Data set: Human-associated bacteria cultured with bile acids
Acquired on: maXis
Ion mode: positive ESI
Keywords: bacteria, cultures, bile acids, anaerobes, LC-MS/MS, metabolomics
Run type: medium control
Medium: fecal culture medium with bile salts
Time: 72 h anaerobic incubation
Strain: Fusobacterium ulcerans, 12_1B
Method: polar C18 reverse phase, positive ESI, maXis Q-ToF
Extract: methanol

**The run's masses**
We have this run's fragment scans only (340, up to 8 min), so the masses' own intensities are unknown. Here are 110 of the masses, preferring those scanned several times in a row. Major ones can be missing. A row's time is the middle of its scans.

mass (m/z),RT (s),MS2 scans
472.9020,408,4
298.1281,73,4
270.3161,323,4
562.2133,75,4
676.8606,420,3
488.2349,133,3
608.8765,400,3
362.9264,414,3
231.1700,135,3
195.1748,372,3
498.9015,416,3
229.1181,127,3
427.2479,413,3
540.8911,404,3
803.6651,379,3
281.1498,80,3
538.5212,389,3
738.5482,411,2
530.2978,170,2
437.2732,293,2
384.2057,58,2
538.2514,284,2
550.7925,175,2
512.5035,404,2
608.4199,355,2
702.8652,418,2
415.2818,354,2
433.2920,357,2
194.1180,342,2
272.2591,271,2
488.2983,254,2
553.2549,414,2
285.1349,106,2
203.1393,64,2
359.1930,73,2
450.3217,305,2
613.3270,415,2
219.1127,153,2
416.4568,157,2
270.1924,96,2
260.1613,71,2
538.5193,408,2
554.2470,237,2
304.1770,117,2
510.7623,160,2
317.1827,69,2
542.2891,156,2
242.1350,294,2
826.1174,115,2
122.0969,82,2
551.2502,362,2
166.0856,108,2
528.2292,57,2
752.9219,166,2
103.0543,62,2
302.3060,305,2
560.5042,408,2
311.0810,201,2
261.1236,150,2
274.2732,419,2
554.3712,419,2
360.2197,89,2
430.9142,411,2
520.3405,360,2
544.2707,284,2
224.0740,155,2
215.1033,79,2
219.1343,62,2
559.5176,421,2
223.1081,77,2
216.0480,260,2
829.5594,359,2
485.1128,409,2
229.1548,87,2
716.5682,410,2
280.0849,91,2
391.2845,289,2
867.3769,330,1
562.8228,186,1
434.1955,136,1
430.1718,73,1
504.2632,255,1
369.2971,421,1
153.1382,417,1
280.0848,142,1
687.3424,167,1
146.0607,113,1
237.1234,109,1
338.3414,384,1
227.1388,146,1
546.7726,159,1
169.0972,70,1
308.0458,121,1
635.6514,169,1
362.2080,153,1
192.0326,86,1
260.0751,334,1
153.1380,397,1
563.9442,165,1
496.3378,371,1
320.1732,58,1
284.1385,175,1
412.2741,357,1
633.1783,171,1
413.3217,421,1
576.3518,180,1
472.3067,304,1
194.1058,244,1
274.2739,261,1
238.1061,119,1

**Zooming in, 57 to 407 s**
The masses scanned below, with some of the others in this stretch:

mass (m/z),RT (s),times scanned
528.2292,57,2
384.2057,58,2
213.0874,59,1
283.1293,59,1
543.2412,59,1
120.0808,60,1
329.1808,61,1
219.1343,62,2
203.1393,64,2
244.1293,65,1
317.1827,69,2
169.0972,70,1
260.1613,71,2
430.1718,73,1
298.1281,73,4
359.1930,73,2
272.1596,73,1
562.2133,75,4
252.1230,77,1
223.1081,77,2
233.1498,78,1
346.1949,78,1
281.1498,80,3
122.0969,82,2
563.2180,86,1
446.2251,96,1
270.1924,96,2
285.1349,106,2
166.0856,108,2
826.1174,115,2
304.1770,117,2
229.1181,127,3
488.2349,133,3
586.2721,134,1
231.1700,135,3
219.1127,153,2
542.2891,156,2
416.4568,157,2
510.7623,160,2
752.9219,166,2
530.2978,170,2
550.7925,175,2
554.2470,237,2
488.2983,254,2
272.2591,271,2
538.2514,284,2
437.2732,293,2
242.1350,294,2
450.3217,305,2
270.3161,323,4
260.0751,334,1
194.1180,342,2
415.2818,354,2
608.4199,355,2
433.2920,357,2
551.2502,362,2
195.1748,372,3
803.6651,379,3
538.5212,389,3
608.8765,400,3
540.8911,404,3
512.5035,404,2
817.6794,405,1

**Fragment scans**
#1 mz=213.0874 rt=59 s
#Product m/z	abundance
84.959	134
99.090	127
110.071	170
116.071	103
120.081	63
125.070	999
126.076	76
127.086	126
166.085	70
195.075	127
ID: Ion C9H13N2O4+, likely [M+H]+ of C9H12N2O4; structure open. Confidence 0.73.
Peaks: 116.071 C5H10NO2+ (C4H3NO2 lost); 120.081 C8H10N+ (CH3NO4 lost); 125.070 C6H9N2O+ (C3H4O3 lost)

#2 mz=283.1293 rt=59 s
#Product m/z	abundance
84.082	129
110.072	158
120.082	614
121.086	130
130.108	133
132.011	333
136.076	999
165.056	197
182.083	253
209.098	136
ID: Ion C13H19N2O5+, likely [M+H]+ of C13H18N2O5; structure open. Confidence 0.80. Class: Carboxylic acids and derivatives.
Peaks: 120.082 C8H10N+ (C5H9NO5 lost); 136.076 C8H10NO+ (C5H9NO4 lost); 182.083 C12H10N2+•
Possible structures (probability): Thr-Tyr, CC(O)C(N)C(=O)NC(Cc1ccc(O)cc1)C(=O)O as [M+H]+: 0.15; tyrosylthreonine, CC(O)C(NC(=O)C(N)Cc1ccc(O)cc1)C(=O)O as [M+H]+: 0.04; 2-acetamido-3-(4-acetyloxyphenyl)propanoic acid, CC(=O)NC(Cc1ccc(OC(C)=O)cc1)C(=O)O as [M+NH4]+: 0.03; other: 0.78

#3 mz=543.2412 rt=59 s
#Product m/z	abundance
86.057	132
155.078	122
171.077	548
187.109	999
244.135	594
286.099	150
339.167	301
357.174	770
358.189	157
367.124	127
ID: Ion C22H35N6O10+, likely [M+H]+ of C22H34N6O10; structure open. A better scan would help confirm this. Confidence 0.86.
Peaks: 171.077 C7H11N2O3+; 286.099 C6H16N5O8+; 339.167 C15H23N4O5+; 367.124 C15H19N4O7+ (C7H16N2O3 lost)

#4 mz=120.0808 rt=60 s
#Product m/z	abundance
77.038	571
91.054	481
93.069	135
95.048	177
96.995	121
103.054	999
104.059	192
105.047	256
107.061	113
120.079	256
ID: Ion formula C8H10N+; adduct and structure open. A better scan would help confirm this. Confidence 0.98.
Peaks: 77.038 C6H5+ (C2H5N lost); 91.054 C7H7+ (CH3N lost); 93.069 C7H9+ (HCN lost); 103.054 C8H7+ (NH3 lost)

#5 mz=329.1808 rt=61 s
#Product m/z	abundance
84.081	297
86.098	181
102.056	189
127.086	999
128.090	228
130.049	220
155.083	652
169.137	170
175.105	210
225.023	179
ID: Ion formula probably C14H25N4O5+. A better scan would help confirm this.

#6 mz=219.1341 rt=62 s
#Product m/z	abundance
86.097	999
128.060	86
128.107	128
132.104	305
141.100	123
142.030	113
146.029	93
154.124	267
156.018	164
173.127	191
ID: Ion formula probably C9H19N2O4+.

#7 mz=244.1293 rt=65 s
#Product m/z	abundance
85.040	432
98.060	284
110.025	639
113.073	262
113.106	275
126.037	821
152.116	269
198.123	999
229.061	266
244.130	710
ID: Ion formula probably C10H18N3O4+.

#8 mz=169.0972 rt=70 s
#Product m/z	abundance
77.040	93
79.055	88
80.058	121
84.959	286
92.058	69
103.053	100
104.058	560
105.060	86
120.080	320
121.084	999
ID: Ion formula probably C8H13N2O2+. Much of the strong signal is not assigned to this ion.

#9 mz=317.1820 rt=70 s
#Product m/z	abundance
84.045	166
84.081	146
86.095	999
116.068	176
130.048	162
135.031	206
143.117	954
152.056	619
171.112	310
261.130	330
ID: Ion C13H25N4O5+, likely [M+H]+ of C13H24N4O5; structure open. A better scan would help confirm this. Confidence 0.92.
Peaks: 84.045 C4H6NO+; 84.081 C5H10N+; 135.031 C5H3N4O+; 143.117 C7H15N2O+ (C6H10N2O4 lost); 152.056 C4H10NO5+ (C9H15N3 lost)
Possible structures for C13H24N4O5 [M+H]+ (probability): Gly-Leu-Gln, CC(C)CC(NC(=O)CN)C(=O)NC(CCC(N)=O)C(=O)O: 0.15; Gly-Ile-Gln, CCC(C)C(NC(=O)CN)C(=O)NC(CCC(N)=O)C(=O)O: 0.11; other: 0.74

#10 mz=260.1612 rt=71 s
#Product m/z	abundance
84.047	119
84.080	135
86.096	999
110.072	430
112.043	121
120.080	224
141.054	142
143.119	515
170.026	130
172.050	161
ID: Ion C11H22N3O4+, likely [M+H]+ of C11H21N3O4; structure open. A better scan would help confirm this. Confidence 0.78.
Peaks: 86.096 C5H12N+ (C6H10N2O4 lost); 120.080 C8H10N+; 143.119 C7H15N2O+ (C4H7NO3 lost)
Possible structures for C11H21N3O4 [M+H]+ (probability): Gly-Ile-Ala, CCC(C)C(NC(=O)CN)C(=O)NC(C)C(=O)O: 0.28; Ala-Gly-Ile, CCC(C)C(NC(=O)CNC(=O)C(C)N)C(=O)O: 0.04; other: 0.68

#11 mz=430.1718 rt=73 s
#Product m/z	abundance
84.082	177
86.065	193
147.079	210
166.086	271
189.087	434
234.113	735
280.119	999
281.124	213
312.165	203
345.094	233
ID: Ion formula C19H28NO10+; adduct and structure open. A better scan would help confirm this.

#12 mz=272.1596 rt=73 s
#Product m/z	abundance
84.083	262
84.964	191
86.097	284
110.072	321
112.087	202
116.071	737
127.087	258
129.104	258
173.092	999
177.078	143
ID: Ion C12H22N3O4+, likely [M+H]+ of C12H21N3O4; structure open. A better scan would help confirm this. Confidence 0.79.
Peaks: 86.097 C5H12N+ (C7H10N2O4 lost); 110.072 C5H8N3+ (C7H14O4 lost); 112.087 C5H10N3+ (C7H12O4 lost); 116.071 C5H10NO2+ (C7H12N2O2 lost); 127.087 C6H11N2O+ (C6H11NO3 lost); 173.092 C7H13N2O3+ (C5H9NO lost); 177.078 C10H11NO2+•
Possible structures for C12H21N3O4 [M+H]+ (probability): Val-Gly-Pro, CC(C)C(N)C(=O)NCC(=O)N1CCCC1C(=O)O: 0.29; other: 0.71

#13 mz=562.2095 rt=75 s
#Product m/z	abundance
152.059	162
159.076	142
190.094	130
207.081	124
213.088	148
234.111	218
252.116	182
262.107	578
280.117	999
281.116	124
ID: Ion formula probably C24H36NO14+. A better scan would help confirm this. Confidence 0.66.
Peaks: 207.081 C15H11O+; 234.111 C13H16NO3+; 252.116 C17H16O2+•; 262.107 C14H16NO4+; 280.117 C14H18NO5+; 281.116 C18H17O3+

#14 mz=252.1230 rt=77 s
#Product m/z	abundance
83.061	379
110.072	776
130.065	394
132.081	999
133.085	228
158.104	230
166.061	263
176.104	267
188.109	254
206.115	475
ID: Ion C13H18NO4+, likely [M+H]+ of C13H17NO4; structure open.

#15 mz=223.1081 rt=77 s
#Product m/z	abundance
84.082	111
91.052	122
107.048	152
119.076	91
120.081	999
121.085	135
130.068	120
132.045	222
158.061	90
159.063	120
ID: Ion C11H15N2O3+, likely [M+H]+ of C11H14N2O3; structure open. Confidence 0.90. Class: Carboxylic acids and derivatives.
Peaks: 107.048 C7H7O+ (C4H8N2O2 lost); 120.081 C8H10N+ (C3H5NO3 lost); 132.045 C8H6NO+ (C3H9NO2 lost)

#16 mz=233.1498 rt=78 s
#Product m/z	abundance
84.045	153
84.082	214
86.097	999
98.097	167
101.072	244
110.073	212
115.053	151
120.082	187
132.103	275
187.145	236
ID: Ion C10H21N2O4+, likely [M+H]+ of C10H20N2O4; structure open. Confidence 0.77. Class: Carboxylic acids and derivatives.
Peaks: 84.045 C4H6NO+ (C6H15NO3 lost); 86.097 C5H12N+ (C5H9NO4 lost); 98.097 C6H12N+ (C4H9NO4 lost); 101.072 C4H9N2O+ (C6H12O3 lost); 120.082 C8H10N+; 187.145 C9H19N2O2+ (CH2O2 lost)

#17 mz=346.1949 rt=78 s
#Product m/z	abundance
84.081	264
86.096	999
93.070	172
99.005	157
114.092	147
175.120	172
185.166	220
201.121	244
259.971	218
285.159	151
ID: Fragments with one fitting formula: 114.092 C6H12NO+, 93.070 C7H9+, 86.096 C5H12N+, 84.081 C5H10N+. Formula: undetermined. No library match.

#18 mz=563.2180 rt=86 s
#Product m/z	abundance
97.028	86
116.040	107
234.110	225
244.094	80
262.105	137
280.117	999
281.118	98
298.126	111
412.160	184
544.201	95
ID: C32H33F2N2O3S+ fits the precursor's mass; [M+H]+ of C32H32F2N2O3S. Structure not assigned.
Peaks: 97.028 C5H5O2+; 234.110 C14H14F2N+; 244.094 C15H12F2N+; 262.105 C15H17FNS+

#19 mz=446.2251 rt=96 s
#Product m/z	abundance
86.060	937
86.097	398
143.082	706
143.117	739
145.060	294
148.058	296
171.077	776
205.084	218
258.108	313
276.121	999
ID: Ion C18H32N5O8+, likely [M+H]+ of C18H31N5O8; structure open. Confidence 0.93.
Peaks: 86.060 C4H8NO+; 86.097 C5H12N+; 143.082 C6H11N2O2+; 145.060 C5H9N2O3+; 171.077 C7H11N2O3+; 205.084 C10H11N3O2+•; 258.108 C10H16N3O5+ (C8H16N2O3 lost)
Possible structures for C18H31N5O8 [M+H]+ (probability): CC(C)CC(NC(=O)CN)C(=O)N1CC(O)CC1C(=O)NCC(=O)NC(CO)C(=O)O (in silico): 0.07; CCC(C)C(NC(=O)CN)C(=O)N1CC(O)CC1C(=O)NCC(=O)NC(CO)C(=O)O (in silico): 0.04; other: 0.89

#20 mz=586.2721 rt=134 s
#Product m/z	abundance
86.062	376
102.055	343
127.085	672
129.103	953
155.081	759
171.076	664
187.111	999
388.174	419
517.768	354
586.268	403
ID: Fragments with one fitting formula: 171.076 C7H11N2O3+, 129.103 C6H13N2O+, 102.055 C4H8NO2+. Formula: undetermined. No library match.

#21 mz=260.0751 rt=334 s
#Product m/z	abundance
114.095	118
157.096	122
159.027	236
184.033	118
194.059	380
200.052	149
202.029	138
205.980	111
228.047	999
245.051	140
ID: Ion formula probably C14H14NO2S+. A better scan would help confirm this. Confidence 0.77.
Peaks: 194.059 C13H8NO+; 200.052 C12H10NS+ (C2H4O2 lost); 228.047 C13H10NOS+ (CH4O lost); 245.051 C13H11NO2S+•

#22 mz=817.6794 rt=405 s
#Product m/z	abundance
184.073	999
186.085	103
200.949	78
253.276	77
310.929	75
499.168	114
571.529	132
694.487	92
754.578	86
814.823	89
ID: Ion C46H94N2O7P+, likely [M+NH4]+ of C46H90NO7P; structure open. Confidence 0.74. Class: Glycerophospholipids.
Peaks: 184.073 C5H15NO4P+

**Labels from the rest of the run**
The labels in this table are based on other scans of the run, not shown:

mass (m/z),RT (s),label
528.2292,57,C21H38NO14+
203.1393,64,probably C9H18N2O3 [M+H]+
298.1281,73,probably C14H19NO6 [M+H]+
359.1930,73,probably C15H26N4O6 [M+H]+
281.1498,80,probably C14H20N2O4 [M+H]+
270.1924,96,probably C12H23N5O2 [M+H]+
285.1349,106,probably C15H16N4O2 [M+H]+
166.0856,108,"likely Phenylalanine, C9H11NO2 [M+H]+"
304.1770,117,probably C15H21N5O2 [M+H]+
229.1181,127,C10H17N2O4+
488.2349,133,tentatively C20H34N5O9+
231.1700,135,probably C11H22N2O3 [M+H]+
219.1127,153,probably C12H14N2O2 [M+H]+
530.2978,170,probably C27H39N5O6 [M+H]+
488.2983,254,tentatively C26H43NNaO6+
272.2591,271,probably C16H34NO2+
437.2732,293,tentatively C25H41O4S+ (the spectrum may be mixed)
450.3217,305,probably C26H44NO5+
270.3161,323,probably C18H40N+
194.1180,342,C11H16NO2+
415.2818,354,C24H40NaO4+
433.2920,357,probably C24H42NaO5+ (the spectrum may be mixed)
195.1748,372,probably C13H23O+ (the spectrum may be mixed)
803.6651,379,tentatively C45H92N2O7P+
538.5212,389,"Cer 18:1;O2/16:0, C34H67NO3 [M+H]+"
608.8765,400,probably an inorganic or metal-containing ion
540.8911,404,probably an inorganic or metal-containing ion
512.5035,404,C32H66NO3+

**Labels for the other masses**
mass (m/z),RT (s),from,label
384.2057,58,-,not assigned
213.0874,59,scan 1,probably C9H12N2O4 [M+H]+
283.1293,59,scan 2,probably C13H18N2O5 [M+H]+
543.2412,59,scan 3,probably C22H34N6O10 [M+H]+
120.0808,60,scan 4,probably C8H10N+
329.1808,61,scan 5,tentatively C14H25N4O5+
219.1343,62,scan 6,tentatively C9H19N2O4+
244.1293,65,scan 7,tentatively C10H18N3O4+
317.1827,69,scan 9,probably C13H24N4O5 [M+H]+
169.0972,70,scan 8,tentatively C8H13N2O2+ (the spectrum may be mixed)
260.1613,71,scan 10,probably C11H21N3O4 [M+H]+
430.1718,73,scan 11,probably C19H28NO10+
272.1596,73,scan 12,probably C12H21N3O4 [M+H]+
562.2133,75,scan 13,tentatively C24H36NO14+
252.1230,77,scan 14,probably C13H17NO4 [M+H]+
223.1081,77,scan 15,probably C11H14N2O3 [M+H]+
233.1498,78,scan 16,probably C10H20N2O4 [M+H]+
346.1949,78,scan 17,not assigned
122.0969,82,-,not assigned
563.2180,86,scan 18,probably C32H32F2N2O3S [M+H]+
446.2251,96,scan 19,probably C18H31N5O8 [M+H]+
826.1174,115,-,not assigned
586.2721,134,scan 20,not assigned
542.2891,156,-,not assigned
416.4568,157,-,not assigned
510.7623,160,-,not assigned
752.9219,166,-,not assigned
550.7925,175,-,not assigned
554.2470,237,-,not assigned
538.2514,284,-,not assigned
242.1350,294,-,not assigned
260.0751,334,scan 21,tentatively C14H14NO2S+
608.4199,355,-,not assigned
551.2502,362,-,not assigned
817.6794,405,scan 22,probably C46H90NO7P [M+NH4]+